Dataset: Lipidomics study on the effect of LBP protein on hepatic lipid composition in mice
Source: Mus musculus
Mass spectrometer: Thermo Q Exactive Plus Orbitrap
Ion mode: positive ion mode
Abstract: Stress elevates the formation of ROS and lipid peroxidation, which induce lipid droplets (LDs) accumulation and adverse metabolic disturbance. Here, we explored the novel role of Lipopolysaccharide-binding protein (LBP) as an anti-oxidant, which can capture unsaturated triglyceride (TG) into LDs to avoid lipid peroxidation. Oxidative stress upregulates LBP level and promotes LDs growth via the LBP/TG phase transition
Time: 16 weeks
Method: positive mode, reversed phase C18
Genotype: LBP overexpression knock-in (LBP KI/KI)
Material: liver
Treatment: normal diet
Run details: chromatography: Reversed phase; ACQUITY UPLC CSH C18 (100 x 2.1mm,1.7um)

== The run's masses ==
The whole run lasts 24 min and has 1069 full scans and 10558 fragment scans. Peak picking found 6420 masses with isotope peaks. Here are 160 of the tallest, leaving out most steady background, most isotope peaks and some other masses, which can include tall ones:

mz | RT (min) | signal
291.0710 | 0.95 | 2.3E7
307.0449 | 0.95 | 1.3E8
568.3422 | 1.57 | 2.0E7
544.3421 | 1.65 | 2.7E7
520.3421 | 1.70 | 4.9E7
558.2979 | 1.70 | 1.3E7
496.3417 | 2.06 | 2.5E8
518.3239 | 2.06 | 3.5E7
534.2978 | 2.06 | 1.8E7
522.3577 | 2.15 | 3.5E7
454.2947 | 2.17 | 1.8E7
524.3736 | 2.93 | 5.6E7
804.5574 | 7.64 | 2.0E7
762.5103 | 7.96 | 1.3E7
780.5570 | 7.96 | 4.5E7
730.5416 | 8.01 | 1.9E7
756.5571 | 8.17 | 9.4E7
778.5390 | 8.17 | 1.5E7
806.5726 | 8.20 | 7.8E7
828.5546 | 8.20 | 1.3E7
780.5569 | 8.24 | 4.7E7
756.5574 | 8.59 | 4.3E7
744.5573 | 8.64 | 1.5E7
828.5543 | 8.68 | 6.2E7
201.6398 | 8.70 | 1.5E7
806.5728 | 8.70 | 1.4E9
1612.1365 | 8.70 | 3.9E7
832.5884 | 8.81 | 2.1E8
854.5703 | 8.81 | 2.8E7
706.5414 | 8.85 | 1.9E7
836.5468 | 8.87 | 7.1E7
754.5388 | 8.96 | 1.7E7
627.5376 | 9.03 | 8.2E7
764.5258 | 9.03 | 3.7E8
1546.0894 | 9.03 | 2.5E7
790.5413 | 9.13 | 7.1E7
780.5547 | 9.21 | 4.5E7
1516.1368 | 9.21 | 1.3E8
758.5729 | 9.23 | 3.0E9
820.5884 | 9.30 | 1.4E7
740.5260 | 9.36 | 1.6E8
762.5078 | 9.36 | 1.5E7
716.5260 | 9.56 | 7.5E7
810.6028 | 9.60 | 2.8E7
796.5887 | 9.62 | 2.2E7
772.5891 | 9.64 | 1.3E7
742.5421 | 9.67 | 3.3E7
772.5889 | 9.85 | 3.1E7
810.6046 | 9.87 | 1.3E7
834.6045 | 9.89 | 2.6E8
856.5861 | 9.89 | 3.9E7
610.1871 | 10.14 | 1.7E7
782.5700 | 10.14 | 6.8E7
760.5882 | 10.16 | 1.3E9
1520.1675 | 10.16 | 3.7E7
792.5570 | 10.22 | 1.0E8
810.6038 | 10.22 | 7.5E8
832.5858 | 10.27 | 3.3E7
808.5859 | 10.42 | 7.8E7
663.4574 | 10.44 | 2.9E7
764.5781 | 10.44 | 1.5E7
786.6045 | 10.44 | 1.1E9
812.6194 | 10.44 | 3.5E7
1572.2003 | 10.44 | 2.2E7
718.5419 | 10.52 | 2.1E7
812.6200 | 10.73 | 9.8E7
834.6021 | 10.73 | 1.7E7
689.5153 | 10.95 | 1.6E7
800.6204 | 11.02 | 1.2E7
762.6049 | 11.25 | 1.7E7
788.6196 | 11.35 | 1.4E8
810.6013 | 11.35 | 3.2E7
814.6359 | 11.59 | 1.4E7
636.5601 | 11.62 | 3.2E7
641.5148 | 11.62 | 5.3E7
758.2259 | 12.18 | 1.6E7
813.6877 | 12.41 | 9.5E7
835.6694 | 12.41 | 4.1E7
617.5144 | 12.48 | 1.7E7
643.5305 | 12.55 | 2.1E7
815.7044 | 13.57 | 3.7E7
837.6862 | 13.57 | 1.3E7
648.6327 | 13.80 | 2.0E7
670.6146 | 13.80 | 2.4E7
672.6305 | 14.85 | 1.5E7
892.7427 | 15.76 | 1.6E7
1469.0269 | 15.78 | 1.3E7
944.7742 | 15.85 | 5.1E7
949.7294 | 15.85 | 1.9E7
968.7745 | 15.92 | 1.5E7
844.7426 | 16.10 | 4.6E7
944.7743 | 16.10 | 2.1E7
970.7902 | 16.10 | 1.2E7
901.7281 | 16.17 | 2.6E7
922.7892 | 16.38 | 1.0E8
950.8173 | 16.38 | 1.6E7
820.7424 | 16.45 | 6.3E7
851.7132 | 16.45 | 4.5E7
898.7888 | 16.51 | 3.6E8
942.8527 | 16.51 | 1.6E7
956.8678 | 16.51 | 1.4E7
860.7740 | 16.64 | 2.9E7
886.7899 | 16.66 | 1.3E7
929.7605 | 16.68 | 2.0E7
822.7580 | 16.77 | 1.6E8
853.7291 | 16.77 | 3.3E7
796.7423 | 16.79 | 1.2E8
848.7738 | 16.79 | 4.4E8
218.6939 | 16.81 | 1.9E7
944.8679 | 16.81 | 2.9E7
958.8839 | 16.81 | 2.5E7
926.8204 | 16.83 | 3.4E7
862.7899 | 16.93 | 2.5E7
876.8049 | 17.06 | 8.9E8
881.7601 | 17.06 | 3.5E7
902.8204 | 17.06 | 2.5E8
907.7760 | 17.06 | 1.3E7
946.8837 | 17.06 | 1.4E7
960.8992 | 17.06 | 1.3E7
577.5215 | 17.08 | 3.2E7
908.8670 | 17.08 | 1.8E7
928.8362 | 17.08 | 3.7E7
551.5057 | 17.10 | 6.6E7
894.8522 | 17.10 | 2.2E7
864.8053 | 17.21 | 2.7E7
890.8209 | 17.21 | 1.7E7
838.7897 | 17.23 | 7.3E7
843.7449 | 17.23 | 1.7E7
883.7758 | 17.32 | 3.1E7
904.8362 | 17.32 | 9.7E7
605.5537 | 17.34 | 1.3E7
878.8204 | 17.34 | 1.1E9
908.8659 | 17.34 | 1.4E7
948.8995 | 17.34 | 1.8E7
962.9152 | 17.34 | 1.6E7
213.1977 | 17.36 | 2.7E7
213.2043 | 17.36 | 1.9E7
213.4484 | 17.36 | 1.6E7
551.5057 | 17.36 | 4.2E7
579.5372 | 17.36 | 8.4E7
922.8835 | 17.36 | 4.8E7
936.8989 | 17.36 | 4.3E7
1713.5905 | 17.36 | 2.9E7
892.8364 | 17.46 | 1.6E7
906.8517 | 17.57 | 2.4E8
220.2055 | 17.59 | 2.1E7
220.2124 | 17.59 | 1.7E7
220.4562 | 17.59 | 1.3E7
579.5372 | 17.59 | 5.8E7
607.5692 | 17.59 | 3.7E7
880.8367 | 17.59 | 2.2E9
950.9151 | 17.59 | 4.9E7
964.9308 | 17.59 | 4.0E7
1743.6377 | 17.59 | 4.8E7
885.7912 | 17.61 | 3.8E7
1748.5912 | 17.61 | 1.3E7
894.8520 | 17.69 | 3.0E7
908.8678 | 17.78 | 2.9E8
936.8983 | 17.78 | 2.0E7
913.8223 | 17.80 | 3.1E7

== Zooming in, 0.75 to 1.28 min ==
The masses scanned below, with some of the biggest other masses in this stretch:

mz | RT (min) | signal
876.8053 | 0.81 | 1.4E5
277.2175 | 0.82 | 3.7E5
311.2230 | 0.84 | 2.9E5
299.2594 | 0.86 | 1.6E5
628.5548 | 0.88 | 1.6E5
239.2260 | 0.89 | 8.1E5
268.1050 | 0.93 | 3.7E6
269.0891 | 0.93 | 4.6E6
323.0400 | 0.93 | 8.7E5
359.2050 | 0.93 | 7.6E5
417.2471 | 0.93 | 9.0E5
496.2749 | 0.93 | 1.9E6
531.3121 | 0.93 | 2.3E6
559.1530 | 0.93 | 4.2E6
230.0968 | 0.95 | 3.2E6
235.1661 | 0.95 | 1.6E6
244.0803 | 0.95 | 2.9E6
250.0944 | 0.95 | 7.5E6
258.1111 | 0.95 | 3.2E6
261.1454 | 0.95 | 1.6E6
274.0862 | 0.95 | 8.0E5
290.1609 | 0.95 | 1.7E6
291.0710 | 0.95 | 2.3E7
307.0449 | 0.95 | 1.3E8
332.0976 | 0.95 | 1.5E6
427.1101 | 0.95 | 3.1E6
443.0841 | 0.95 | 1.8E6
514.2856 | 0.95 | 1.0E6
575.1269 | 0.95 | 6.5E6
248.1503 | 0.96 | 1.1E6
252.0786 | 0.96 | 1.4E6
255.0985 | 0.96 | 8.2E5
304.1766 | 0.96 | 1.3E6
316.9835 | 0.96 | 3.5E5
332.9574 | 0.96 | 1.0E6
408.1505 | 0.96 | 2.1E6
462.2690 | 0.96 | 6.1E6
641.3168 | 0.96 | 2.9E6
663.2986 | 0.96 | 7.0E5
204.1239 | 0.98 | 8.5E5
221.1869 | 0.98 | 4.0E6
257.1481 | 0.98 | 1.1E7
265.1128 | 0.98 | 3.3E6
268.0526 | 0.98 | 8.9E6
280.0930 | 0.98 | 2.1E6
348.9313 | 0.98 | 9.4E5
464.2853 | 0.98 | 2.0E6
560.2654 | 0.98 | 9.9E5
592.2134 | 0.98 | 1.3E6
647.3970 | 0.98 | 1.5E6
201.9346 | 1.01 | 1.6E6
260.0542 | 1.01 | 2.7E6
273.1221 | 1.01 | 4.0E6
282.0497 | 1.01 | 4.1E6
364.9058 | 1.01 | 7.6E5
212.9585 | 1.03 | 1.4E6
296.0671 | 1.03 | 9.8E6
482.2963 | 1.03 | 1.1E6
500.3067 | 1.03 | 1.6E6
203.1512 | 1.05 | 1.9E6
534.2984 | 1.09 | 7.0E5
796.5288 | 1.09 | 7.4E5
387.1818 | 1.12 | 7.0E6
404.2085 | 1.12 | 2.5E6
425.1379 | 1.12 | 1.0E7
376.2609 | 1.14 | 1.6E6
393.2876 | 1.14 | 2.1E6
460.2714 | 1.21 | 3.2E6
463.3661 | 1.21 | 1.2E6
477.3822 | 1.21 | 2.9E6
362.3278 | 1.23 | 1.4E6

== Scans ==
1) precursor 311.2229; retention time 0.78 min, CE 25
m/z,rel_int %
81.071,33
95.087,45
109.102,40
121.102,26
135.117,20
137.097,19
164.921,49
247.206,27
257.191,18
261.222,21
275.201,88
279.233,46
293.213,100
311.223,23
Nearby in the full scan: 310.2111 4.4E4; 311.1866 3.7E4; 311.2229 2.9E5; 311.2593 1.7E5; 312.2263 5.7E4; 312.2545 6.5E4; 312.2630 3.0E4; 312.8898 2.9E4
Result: The ion is C18H31O4+. Confidence 0.99.
Peak assignments: 81.071: C6H9+ | 95.087: C7H11+ | 109.102: C8H13+ | 121.102: C9H13+ | 135.117: C10H15+ | 137.097: C9H13O+ | 293.213: C18H29O3+ (loss of H2O) | 311.223: C18H31O4+ (precursor)

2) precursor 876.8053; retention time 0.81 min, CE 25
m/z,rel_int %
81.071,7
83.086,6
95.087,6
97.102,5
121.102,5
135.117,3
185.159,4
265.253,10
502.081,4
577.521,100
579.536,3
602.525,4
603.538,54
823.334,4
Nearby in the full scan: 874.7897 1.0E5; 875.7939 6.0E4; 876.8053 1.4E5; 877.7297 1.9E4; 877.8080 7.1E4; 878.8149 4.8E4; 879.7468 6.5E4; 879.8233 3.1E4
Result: Level 3: TG 52:2 | C55H102O6 | [M+NH4]+.
Peak assignments: 81.071: C6H9+ | 83.086: C6H11+ | 95.087: C7H11+ | 97.102: C7H13+ | 121.102: C9H13+ | 603.538: C39H71O4+

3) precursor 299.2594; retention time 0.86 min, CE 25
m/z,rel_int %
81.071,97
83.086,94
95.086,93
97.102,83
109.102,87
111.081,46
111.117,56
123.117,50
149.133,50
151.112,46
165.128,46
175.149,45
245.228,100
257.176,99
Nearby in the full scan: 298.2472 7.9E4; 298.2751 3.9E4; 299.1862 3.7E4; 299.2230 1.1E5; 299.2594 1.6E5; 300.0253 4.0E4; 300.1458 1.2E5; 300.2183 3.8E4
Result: Likely formula C18H34O3 ([M+H]+, ion C18H35O3+). Confidence 0.76. The spectrum may be mixed.
Peak assignments: 81.071: C6H9+ | 83.086: C6H11+ | 95.086: C7H11+ | 97.102: C7H13+ | 109.102: C8H13+ | 111.081: C7H11O+ | 111.117: C8H15+ | 123.117: C9H15+ | 149.133: C11H17+ | 151.112: C10H15O+ | 245.228: C18H29+ (loss of 3 H2O)
Chance of each structure for C18H34O3 [M+H]+: 0.11 FA 18:1+1O, CCCCCCCCC1OC1CCCCCCCC(=O)O | 0.05 10-Oxooctadecanoic acid, CCCCCCCCC(=O)CCCCCCCCC(=O)O | 0.04 12-Oxooctadecanoic acid, CCCCCCC(=O)CCCCCCCCCCC(=O)O | 0.80 not listed

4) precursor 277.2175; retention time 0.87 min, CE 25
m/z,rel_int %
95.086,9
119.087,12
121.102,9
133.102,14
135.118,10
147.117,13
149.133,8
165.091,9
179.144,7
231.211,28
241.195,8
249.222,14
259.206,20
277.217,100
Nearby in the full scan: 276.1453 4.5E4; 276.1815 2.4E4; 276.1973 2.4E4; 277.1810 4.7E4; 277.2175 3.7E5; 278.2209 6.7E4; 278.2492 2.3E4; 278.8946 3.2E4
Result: The ion is C18H29O2+. Confidence 1.00.
Peak assignments: 95.086: C7H11+ | 119.087: C9H11+ | 121.102: C9H13+ | 133.102: C10H13+ | 135.118: C10H15+ | 147.117: C11H15+ | 149.133: C11H17+ | 179.144: C12H19O+ (loss of C6H10O) | 277.217: C18H29O2+ (precursor)

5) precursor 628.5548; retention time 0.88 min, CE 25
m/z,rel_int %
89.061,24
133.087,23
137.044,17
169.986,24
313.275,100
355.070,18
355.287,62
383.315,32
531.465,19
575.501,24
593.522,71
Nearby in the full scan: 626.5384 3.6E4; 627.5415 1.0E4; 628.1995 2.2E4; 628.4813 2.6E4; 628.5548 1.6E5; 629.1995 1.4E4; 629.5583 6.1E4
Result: Likely formula C37H70O6 ([M+NH4]+, ion C37H74NO6+). Confidence 0.82. Likely class: Glycerolipids.
Peak assignments: 313.275: C19H37O3+ | 355.287: C21H39O4+ | 531.465: C31H63O6+ (loss of C6H11N)

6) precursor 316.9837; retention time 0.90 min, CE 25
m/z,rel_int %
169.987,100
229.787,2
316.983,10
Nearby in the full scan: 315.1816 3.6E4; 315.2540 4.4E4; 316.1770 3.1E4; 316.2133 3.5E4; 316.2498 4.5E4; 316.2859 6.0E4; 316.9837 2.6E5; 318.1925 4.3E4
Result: Likely inorganic or metal-containing ion. Confidence 0.65.

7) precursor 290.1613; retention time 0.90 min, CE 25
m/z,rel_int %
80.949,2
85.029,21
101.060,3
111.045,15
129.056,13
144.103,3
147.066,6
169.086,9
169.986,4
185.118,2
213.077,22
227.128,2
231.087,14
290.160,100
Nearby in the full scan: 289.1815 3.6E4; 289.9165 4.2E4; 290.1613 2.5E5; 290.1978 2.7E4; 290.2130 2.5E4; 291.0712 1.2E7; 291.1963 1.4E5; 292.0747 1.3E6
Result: Fragments are those of a acylcarnitine. Mass fits CAR 6:1;O2, C13H23NO6, as [M+H]+. The places of the oxygens and of any double bond are not determined.
Peak assignments: 85.029: C4H5O2+ | 101.060: C5H9O2+ | 111.045: C6H7O2+ | 129.056: C6H9O3+ | 144.103: C7H14NO2+ | 147.066: C6H11O4+ | 213.077: C10H13O5+ | 290.160: C13H24NO6+ (precursor)

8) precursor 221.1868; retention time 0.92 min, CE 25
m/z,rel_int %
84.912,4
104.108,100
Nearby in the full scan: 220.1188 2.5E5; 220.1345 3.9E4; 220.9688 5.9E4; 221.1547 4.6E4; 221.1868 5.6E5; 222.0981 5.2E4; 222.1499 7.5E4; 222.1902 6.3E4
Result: Ion formula probably C10H25N2O3+. Confidence 0.78. Likely class: Carboxylic acids and derivatives.
Peak assignments: 104.108: C5H14NO+

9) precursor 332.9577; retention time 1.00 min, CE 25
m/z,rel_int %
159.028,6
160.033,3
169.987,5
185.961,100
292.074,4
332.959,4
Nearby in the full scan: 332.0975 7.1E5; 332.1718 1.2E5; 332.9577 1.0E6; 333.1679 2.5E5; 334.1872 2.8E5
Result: Likely inorganic or metal-containing ion. Confidence 0.80.

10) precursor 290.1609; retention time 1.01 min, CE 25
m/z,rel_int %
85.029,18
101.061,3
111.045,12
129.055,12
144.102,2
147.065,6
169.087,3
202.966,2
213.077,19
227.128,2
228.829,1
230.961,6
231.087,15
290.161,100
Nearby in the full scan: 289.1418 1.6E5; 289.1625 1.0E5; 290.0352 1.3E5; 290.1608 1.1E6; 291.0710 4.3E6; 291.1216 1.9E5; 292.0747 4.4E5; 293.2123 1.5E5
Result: Level 3: CAR 6:1;O2 | C13H23NO6 | [M+H]+.
Peak assignments: 85.029: C4H5O2+ | 101.061: C5H9O2+ | 111.045: C6H7O2+ | 129.055: C6H9O3+ | 144.102: C7H14NO2+ | 147.065: C6H11O4+ | 169.087: C9H13O3+ | 213.077: C10H13O5+ | 290.161: C13H24NO6+ (precursor)

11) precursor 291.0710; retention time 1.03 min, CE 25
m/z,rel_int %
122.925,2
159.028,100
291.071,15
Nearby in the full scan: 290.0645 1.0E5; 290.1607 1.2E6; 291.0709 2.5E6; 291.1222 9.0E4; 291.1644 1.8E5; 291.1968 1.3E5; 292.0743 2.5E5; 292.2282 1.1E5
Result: [M+Na]+ of C10H12N4O5, probably Inosine, O=c1nc[nH]c2c1ncn2C1OC(CO)C(O)C1O. Another ion of the same compound would help confirm this. Confidence 0.83.

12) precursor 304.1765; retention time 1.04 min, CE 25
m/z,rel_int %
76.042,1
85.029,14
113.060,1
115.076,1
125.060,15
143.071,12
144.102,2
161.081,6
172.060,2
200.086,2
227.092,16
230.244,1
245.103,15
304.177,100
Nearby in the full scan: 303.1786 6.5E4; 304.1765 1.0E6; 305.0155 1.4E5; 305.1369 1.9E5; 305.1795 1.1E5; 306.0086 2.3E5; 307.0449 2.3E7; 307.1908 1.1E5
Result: CAR 7:1;O2, C14H25NO6, [M+H]+; acylcarnitine by its class-specific fragments.
Peak assignments: 85.029: C4H5O2+ | 113.060: C6H9O2+ | 115.076: C6H11O2+ | 125.060: C7H9O2+ | 143.071: C7H11O3+ | 144.102: C7H14NO2+ | 161.081: C7H13O4+ | 245.103: C11H17O6+ (loss of C3H9N) | 304.177: C14H26NO6+ (precursor)

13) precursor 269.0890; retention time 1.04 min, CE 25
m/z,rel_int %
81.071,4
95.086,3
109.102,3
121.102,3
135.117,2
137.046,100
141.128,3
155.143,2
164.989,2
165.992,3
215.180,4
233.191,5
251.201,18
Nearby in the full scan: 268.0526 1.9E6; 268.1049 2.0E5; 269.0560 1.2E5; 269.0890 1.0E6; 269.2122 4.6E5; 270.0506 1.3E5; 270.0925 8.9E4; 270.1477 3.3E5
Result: Elutes with scan 11, and together they fit one molecule, C10H12N4O5, as [M+Na]+ there and [M+H]+ here. [M+H]+ of C10H12N4O5; best candidate, uncertain: Inosine, O=c1nc[nH]c2c1ncn2C1OC(CO)C(O)C1O. Confidence 0.51.
Peak assignments: 81.071: C6H9+ | 137.046: C5H5N4O+
Chance of each structure for C10H12N4O5 [M+H]+: 0.51 Inosine, O=c1nc[nH]c2c1ncn2C1OC(CO)C(O)C1O | 0.19 Allopurinol riboside, OCC1OC(n2ncc3c(O)ncnc32)C(O)C1O | 0.30 not listed

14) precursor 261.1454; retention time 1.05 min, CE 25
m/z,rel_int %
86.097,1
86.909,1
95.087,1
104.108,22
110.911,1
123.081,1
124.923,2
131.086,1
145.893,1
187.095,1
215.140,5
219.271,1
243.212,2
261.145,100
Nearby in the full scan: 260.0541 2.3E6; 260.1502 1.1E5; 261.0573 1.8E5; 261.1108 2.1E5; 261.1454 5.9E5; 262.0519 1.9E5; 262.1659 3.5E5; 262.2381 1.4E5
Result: Ion formula probably C11H21N2O5+. The call may need more than this one scan. Confidence 0.64.
Peak assignments: 86.097: C5H12N+ | 95.087: C7H11+ | 104.108: C5H14NO+ | 215.140: C10H19N2O3+ (loss of CH2O2) | 261.145: C11H21N2O5+ (precursor)

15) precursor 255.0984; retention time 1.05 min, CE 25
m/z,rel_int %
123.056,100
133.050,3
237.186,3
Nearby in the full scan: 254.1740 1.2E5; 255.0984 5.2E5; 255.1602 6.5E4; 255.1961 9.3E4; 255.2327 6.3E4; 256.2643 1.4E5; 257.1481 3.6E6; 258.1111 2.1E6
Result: C11H15N2O5, seen as [M]+; assigned to Nicotinamide riboside, NC(=O)c1ccc[n+](C2OC(CO)C(O)C2O)c1. Confidence 0.92. Likely class: Organooxygen compounds.
Peak assignments: 123.056: C6H7N2O+
Chance of each structure for C11H15N2O5 [M]+: 0.92 Nicotinamide riboside, NC(=O)c1ccc[n+](C2OC(CO)C(O)C2O)c1 | 0.08 not listed

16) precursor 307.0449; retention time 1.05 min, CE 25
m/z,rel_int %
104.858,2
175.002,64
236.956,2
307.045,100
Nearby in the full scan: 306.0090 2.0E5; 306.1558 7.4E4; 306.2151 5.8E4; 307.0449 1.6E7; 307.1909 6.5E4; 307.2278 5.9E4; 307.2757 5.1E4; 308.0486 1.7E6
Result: Elutes with scan 11, and together they fit one molecule, C10H12N4O5, as [M+Na]+ there and [M+K]+ here. [M+K]+ of C10H12N4O5, probably Inosine, O=c1nc[nH]c2c1ncn2C1OC(CO)C(O)C1O. Another ion of the same compound would help confirm this. Confidence 0.73.

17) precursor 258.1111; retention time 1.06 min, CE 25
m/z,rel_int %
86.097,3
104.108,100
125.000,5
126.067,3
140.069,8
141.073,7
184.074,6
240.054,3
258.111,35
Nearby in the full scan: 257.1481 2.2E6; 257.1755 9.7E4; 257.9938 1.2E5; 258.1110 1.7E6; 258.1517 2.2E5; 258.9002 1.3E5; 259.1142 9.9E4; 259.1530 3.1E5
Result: The ion is C8H21NO6P+. Confidence 1.00. Likely class: Glycerophospholipids.
Peak assignments: 104.108: C5H14NO+ | 125.000: C2H6O4P+ | 184.074: C5H15NO4P+ (loss of C3H6O2) | 258.111: C8H21NO6P+ (precursor)

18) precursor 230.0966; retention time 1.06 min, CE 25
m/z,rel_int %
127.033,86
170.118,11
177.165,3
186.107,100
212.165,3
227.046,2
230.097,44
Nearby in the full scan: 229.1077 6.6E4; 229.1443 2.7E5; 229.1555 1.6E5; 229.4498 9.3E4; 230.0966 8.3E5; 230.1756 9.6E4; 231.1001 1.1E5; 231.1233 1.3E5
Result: The ion is C9H16N3O2S+. Confidence 0.97.
Peak assignments: 127.033: C5H7N2S+ | 170.118: C9H16NO2+ (loss of N2S) | 186.107: C8H16N3S+ (loss of CO2) | 230.097: C9H16N3O2S+ (precursor)

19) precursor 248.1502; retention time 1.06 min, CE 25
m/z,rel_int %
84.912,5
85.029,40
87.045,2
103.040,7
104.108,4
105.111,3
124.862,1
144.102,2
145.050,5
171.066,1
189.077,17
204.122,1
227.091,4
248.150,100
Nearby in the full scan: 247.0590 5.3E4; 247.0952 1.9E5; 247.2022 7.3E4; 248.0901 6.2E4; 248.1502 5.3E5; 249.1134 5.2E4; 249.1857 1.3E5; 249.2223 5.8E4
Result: [M+H]+ of CAR 4:0;O, C11H21NO5 (rule-based lipid annotation).
Peak assignments: 85.029: C4H5O2+ | 87.045: C4H7O2+ | 103.040: C4H7O3+ | 104.108: C5H14NO+ | 144.102: C7H14NO2+ | 145.050: C6H9O4+ | 189.077: C8H13O5+ (loss of C3H9N) | 248.150: C11H22NO5+ (precursor)

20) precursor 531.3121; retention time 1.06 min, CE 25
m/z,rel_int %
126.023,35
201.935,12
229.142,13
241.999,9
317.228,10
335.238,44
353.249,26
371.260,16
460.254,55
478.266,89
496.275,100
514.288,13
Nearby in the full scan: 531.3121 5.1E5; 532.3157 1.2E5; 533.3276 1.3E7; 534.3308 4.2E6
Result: Likely formula C26H43NO7S ([M+NH4]+, ion C26H47N2O7S+). Confidence 0.94. Likely class: Steroids and steroid derivatives.
Peak assignments: 126.023: C2H8NO3S+ | 335.238: C16H35N2O3S+ | 371.260: C24H35O3+ | 460.254: C23H40O7S+• | 478.266: C26H40NO5S+ (loss of 2 H2O + NH3) | 514.288: C26H44NO7S+ (loss of NH3)
Chance of each structure for C26H43NO7S [M+NH4]+: 0.14 CC(CCC(=O)NCCS(=O)(=O)O)C1CCC2C3C(=O)C(O)C4CC(O)CCC4(C)C3CCC12C (in silico) | 0.14 7-oxo-taurodeoxycholate, CC(CCC(=O)NCCS(=O)(=O)O)C1CCC2C3C(=O)CC4CC(O)CCC4(C)C3CC(O)C12C | 0.72 not listed

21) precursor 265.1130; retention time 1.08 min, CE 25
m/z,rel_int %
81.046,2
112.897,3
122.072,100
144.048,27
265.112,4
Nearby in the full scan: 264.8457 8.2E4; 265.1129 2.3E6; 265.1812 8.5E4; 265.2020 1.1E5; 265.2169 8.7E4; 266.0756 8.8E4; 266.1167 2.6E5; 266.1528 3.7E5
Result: The ion is C12H17N4OS+. Confidence 1.00. Likely class: Diazines.
Peak assignments: 122.072: C6H8N3+ | 144.048: C6H10NOS+ | 265.112: C12H17N4OS+ (precursor)

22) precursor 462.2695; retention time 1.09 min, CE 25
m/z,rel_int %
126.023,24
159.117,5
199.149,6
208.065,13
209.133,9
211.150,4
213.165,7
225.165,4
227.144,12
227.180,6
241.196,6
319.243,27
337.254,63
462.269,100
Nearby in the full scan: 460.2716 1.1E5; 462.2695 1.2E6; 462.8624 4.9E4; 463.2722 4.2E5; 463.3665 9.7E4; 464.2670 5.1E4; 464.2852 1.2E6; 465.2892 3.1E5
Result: Ion formula probably C26H40NO4S+.

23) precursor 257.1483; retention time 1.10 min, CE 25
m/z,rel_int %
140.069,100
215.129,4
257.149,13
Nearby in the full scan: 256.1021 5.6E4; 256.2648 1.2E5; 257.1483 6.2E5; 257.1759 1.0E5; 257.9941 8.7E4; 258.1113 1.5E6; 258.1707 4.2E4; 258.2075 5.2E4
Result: The ion is C10H22N2NaO4+. Another ion of the same compound would help confirm this. Confidence 0.93.
Peak assignments: 140.069: C5H11NNaO2+ | 257.149: C10H22N2NaO4+ (precursor)

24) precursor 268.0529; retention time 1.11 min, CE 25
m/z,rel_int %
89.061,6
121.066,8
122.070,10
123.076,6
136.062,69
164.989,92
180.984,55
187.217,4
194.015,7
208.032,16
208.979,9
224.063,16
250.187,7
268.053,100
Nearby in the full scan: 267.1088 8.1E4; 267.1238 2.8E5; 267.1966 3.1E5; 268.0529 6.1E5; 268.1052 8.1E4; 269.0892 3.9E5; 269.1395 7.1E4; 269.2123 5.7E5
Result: The ion is C9H15KN3O2S+. Another ion of the same compound would help confirm this. Confidence 0.95.
Peak assignments: 121.066: C8H9O+ | 164.989: C5H6KN2S+ | 180.984: C5H6KN2OS+ (loss of C4H9NO) | 208.032: C7H11KN3S+ (loss of C2H4O2) | 208.979: C6H6KN2O2S+ (loss of C3H9N) | 224.063: C8H15KN3S+ (loss of CO2) | 268.053: C9H15KN3O2S+ (precursor)

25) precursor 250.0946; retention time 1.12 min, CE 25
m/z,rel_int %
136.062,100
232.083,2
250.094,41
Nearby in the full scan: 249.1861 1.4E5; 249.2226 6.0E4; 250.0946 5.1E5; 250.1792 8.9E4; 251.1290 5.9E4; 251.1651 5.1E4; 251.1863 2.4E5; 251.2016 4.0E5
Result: Likely formula C10H11N5O3 ([M+H]+, ion C10H12N5O3+). Confidence 0.82.
Peak assignments: 136.062: C5H6N5+ | 250.094: C10H12N5O3+ (precursor)
Chance of each structure: 0.17 Adenosine, Nc1ncnc2c1ncn2C1OC(CO)C(O)C1O as [M+H-H2O]+ | 0.08 Nc1ncnc2c1ncn2C1OC(CO)=CC1O as [M+H]+ | 0.75 not listed

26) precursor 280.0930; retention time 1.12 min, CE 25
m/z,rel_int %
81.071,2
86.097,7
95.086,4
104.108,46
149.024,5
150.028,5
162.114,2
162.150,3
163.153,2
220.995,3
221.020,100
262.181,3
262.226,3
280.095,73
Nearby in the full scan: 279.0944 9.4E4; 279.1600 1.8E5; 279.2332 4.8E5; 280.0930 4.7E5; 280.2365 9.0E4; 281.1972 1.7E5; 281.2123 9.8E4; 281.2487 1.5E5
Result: C8H20NO6P, seen as [M+Na]+; assigned to Glycero-3-phosphocholine, C[N+](C)(C)CCOP(=O)([O-])OCC(O)CO. Confidence 0.96. Likely class: Glycerophospholipids.
Peak assignments: 86.097: C5H12N+ | 95.086: C7H11+ | 104.108: C5H14NO+ choline | 221.020: C5H11NaO6P+ (loss of C3H9N) | 280.095: C8H20NNaO6P+ (precursor)
Chance of each structure for C8H20NO6P [M+Na]+: 0.96 Glycero-3-phosphocholine, C[N+](C)(C)CCOP(=O)([O-])OCC(O)CO | 0.04 not listed

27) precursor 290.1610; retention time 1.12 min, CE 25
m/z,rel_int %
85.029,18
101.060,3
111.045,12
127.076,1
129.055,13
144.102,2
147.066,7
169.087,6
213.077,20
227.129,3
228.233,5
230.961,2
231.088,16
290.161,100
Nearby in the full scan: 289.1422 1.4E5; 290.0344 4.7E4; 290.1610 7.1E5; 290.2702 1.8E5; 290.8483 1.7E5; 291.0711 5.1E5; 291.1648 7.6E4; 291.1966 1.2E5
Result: Fragments are those of a acylcarnitine. Mass fits CAR 6:1;O2, C13H23NO6, as [M+H]+.
Peak assignments: 85.029: C4H5O2+ | 101.060: C5H9O2+ | 111.045: C6H7O2+ | 127.076: C7H11O2+ | 129.055: C6H9O3+ | 147.066: C6H11O4+ | 169.087: C9H13O3+ | 213.077: C10H13O5+ | 227.129: C12H19O4+ (loss of CH5NO2) | 231.088: C10H15O6+ (loss of C3H9N) | 290.161: C13H24NO6+ (precursor)

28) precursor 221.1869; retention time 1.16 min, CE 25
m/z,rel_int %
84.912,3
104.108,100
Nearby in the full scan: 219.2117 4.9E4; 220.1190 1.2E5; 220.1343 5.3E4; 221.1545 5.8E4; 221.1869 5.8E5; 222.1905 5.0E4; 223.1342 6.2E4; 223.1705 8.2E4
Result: Ion formula probably C10H25N2O3+. Confidence 0.78. Likely class: Carboxylic acids and derivatives.
Peak assignments: 104.108: C5H14NO+

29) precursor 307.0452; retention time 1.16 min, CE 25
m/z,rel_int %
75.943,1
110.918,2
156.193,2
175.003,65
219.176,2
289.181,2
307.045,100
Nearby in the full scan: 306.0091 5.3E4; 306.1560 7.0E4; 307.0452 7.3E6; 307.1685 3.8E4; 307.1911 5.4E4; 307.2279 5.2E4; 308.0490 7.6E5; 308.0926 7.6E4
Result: Appears at about the same time as scan 11, and together they fit one molecule, C10H12N4O5, as [M+Na]+ there and [M+K]+ here. [M+K]+ of C10H12N4O5; a weak lead is Inosine, O=c1nc[nH]c2c1ncn2C1OC(CO)C(O)C1O or something close to it. Another ion of the same compound would help confirm this. Confidence 0.56.
Peak assignments: 175.003: C5H4KN4O+ | 307.045: C10H12KN4O5+ (precursor)

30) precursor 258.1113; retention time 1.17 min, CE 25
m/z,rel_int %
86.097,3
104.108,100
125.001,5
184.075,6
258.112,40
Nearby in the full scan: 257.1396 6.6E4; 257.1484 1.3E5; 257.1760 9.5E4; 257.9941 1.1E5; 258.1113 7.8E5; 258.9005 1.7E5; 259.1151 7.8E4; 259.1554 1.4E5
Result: Appears at about the same time as scan 26, and together they fit one molecule, C8H20NO6P, as [M+Na]+ there and [M+H]+ here. Without that clue: Ranked ion formulas (unconfirmed): C8H21NO6P+, score 0.76; C10H21KNO4+, score 0.11. Under C8H21NO6P+: assigned ions: 184.075 C5H15NO4P+, 125.001 C2H6O4P+, 104.108 C5H14NO+. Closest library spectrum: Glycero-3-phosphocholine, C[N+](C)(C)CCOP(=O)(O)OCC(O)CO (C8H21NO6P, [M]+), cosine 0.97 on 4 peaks; too weak to name it.

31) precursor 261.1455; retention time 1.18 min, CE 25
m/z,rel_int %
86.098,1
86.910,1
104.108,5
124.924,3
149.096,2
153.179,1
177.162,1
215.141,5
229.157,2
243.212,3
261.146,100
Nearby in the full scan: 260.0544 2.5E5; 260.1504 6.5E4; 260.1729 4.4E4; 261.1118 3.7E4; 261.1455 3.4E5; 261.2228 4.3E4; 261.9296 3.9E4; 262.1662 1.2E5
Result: Neutral losses: CH2O2 to 215.141. Fragments with one fitting formula: 104.108 C5H14NO+. Possible markers: 104.108 (choline).

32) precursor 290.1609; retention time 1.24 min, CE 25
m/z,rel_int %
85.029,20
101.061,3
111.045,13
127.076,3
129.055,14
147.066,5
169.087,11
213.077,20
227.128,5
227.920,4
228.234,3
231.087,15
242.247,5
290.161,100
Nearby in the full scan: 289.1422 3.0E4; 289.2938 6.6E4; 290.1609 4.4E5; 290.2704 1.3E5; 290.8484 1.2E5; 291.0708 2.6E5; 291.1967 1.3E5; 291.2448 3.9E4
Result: A weak lead: CAR 6:1;O2, C13H23NO6, [M+H]+. Confidence 0.53.
Peak assignments: 85.029: C4H5O2+ | 101.061: C5H9O2+ | 111.045: C6H7O2+ | 127.076: C7H11O2+ | 129.055: C6H9O3+ | 147.066: C6H11O4+ | 169.087: C9H13O3+ | 213.077: C10H13O5+ | 231.087: C10H15O6+ (loss of C3H9N) | 290.161: C13H24NO6+ (precursor)

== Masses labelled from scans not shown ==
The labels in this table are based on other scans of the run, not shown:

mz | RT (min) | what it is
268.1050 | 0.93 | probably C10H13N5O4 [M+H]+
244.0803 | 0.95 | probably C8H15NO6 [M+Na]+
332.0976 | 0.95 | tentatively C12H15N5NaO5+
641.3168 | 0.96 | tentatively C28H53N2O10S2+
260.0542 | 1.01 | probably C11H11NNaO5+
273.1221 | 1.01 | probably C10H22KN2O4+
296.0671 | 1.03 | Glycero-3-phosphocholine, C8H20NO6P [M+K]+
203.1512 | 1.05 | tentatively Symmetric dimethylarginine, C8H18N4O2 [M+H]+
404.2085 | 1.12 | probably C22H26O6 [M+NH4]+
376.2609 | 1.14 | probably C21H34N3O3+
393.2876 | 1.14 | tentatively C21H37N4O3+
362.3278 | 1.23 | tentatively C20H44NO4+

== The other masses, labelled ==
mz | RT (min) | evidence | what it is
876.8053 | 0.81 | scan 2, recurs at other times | TG 52:2, C55H102O6 [M+NH4]+ (perhaps background, or a peak's tail)
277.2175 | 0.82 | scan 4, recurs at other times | C18H29O2+ (perhaps background, or a peak's tail)
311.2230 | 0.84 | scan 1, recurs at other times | C18H31O4+ (perhaps background, or a peak's tail)
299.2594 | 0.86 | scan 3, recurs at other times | probably C18H34O3 [M+H]+ (the spectrum may be mixed) (perhaps background, or a peak's tail)
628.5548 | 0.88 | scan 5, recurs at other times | probably C37H70O6 [M+NH4]+ (perhaps background, or a peak's tail)
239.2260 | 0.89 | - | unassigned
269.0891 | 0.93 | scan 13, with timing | probably [M+H]+ of the molecule that gives 307.0449 (likely Inosine)
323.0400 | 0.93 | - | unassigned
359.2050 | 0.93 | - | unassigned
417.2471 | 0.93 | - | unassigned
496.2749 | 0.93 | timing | probably [M+H-H2O]+ of the molecule that gives 531.3121 (C26H43NO7S)
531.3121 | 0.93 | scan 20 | probably C26H43NO7S [M+NH4]+
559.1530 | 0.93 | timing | probably [2M+Na]+ of the molecule that gives 307.0449 (likely Inosine)
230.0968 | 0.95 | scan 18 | C9H16N3O2S+
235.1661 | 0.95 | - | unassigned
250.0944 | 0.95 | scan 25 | probably C10H11N5O3 [M+H]+
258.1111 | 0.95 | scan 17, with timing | probably [M+H]+ of the molecule that gives 280.0930 (Glycero-3-phosphocholine)
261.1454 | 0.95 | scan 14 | tentatively C11H21N2O5+
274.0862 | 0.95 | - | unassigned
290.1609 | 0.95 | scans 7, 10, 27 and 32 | CAR 6:1;O2, C13H23NO6 [M+H]+
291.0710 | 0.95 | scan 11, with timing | probably [M+Na]+ of the molecule that gives 307.0449 (likely Inosine)
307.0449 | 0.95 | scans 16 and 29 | likely Inosine, C10H12N4O5 [M+K]+
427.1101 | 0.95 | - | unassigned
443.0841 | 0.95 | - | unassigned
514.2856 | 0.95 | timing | probably [M+H]+ of the molecule that gives 531.3121 (C26H43NO7S)
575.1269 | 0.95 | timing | probably [2M+K]+ of the molecule that gives 307.0449 (likely Inosine)
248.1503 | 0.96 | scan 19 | CAR 4:0;O, C11H21NO5 [M+H]+
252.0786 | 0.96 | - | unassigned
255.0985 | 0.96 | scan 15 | Nicotinamide riboside, C11H15N2O5 [M]+
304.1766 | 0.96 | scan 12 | CAR 7:1;O2, C14H25NO6 [M+H]+
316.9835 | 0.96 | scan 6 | probably an inorganic or metal-containing ion
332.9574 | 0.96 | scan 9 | probably an inorganic or metal-containing ion
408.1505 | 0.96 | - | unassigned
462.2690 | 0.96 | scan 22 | tentatively C26H40NO4S+
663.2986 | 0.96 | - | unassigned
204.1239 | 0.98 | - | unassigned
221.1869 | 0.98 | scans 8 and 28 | tentatively C10H25N2O3+
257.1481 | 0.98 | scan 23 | probably C10H22N2NaO4+
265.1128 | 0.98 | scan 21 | C12H17N4OS+
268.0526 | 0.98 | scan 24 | probably C9H15KN3O2S+
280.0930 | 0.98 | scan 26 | Glycero-3-phosphocholine, C8H20NO6P [M+Na]+
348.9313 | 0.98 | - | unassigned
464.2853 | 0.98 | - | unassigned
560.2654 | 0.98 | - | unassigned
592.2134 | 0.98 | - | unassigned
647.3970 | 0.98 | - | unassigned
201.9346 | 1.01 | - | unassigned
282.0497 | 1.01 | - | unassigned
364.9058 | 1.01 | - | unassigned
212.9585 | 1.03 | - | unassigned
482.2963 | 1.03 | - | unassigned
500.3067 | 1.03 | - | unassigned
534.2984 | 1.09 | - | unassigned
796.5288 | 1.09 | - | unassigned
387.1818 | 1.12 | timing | probably [M+H]+ of the molecule that gives 404.2085 (C22H26O6)
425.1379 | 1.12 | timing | probably [M+K]+ of the molecule that gives 404.2085 (C22H26O6)
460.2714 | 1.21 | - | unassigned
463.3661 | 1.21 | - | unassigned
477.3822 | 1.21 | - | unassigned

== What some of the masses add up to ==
- At 0.93 min, 3 masses probably come from one molecule, C26H43NO7S: 531.3121 [M+NH4]+, 514.2856 [M+H]+ and 496.2749 [M+H-H2O]+.
- At 0.95 min, 5 masses probably come from one molecule, likely Inosine (C10H12N4O5): 307.0449 [M+K]+, 269.0891 [M+H]+, 291.0710 [M+Na]+, 559.1530 [2M+Na]+ and 575.1269 [2M+K]+.
- At 0.98 min, 2 masses probably come from one molecule, Glycero-3-phosphocholine (C8H20NO6P): 280.0930 [M+Na]+ and 258.1111 [M+H]+.
- At 1.12 min, 3 masses probably come from one molecule, C22H26O6: 404.2085 [M+NH4]+, 387.1818 [M+H]+ and 425.1379 [M+K]+.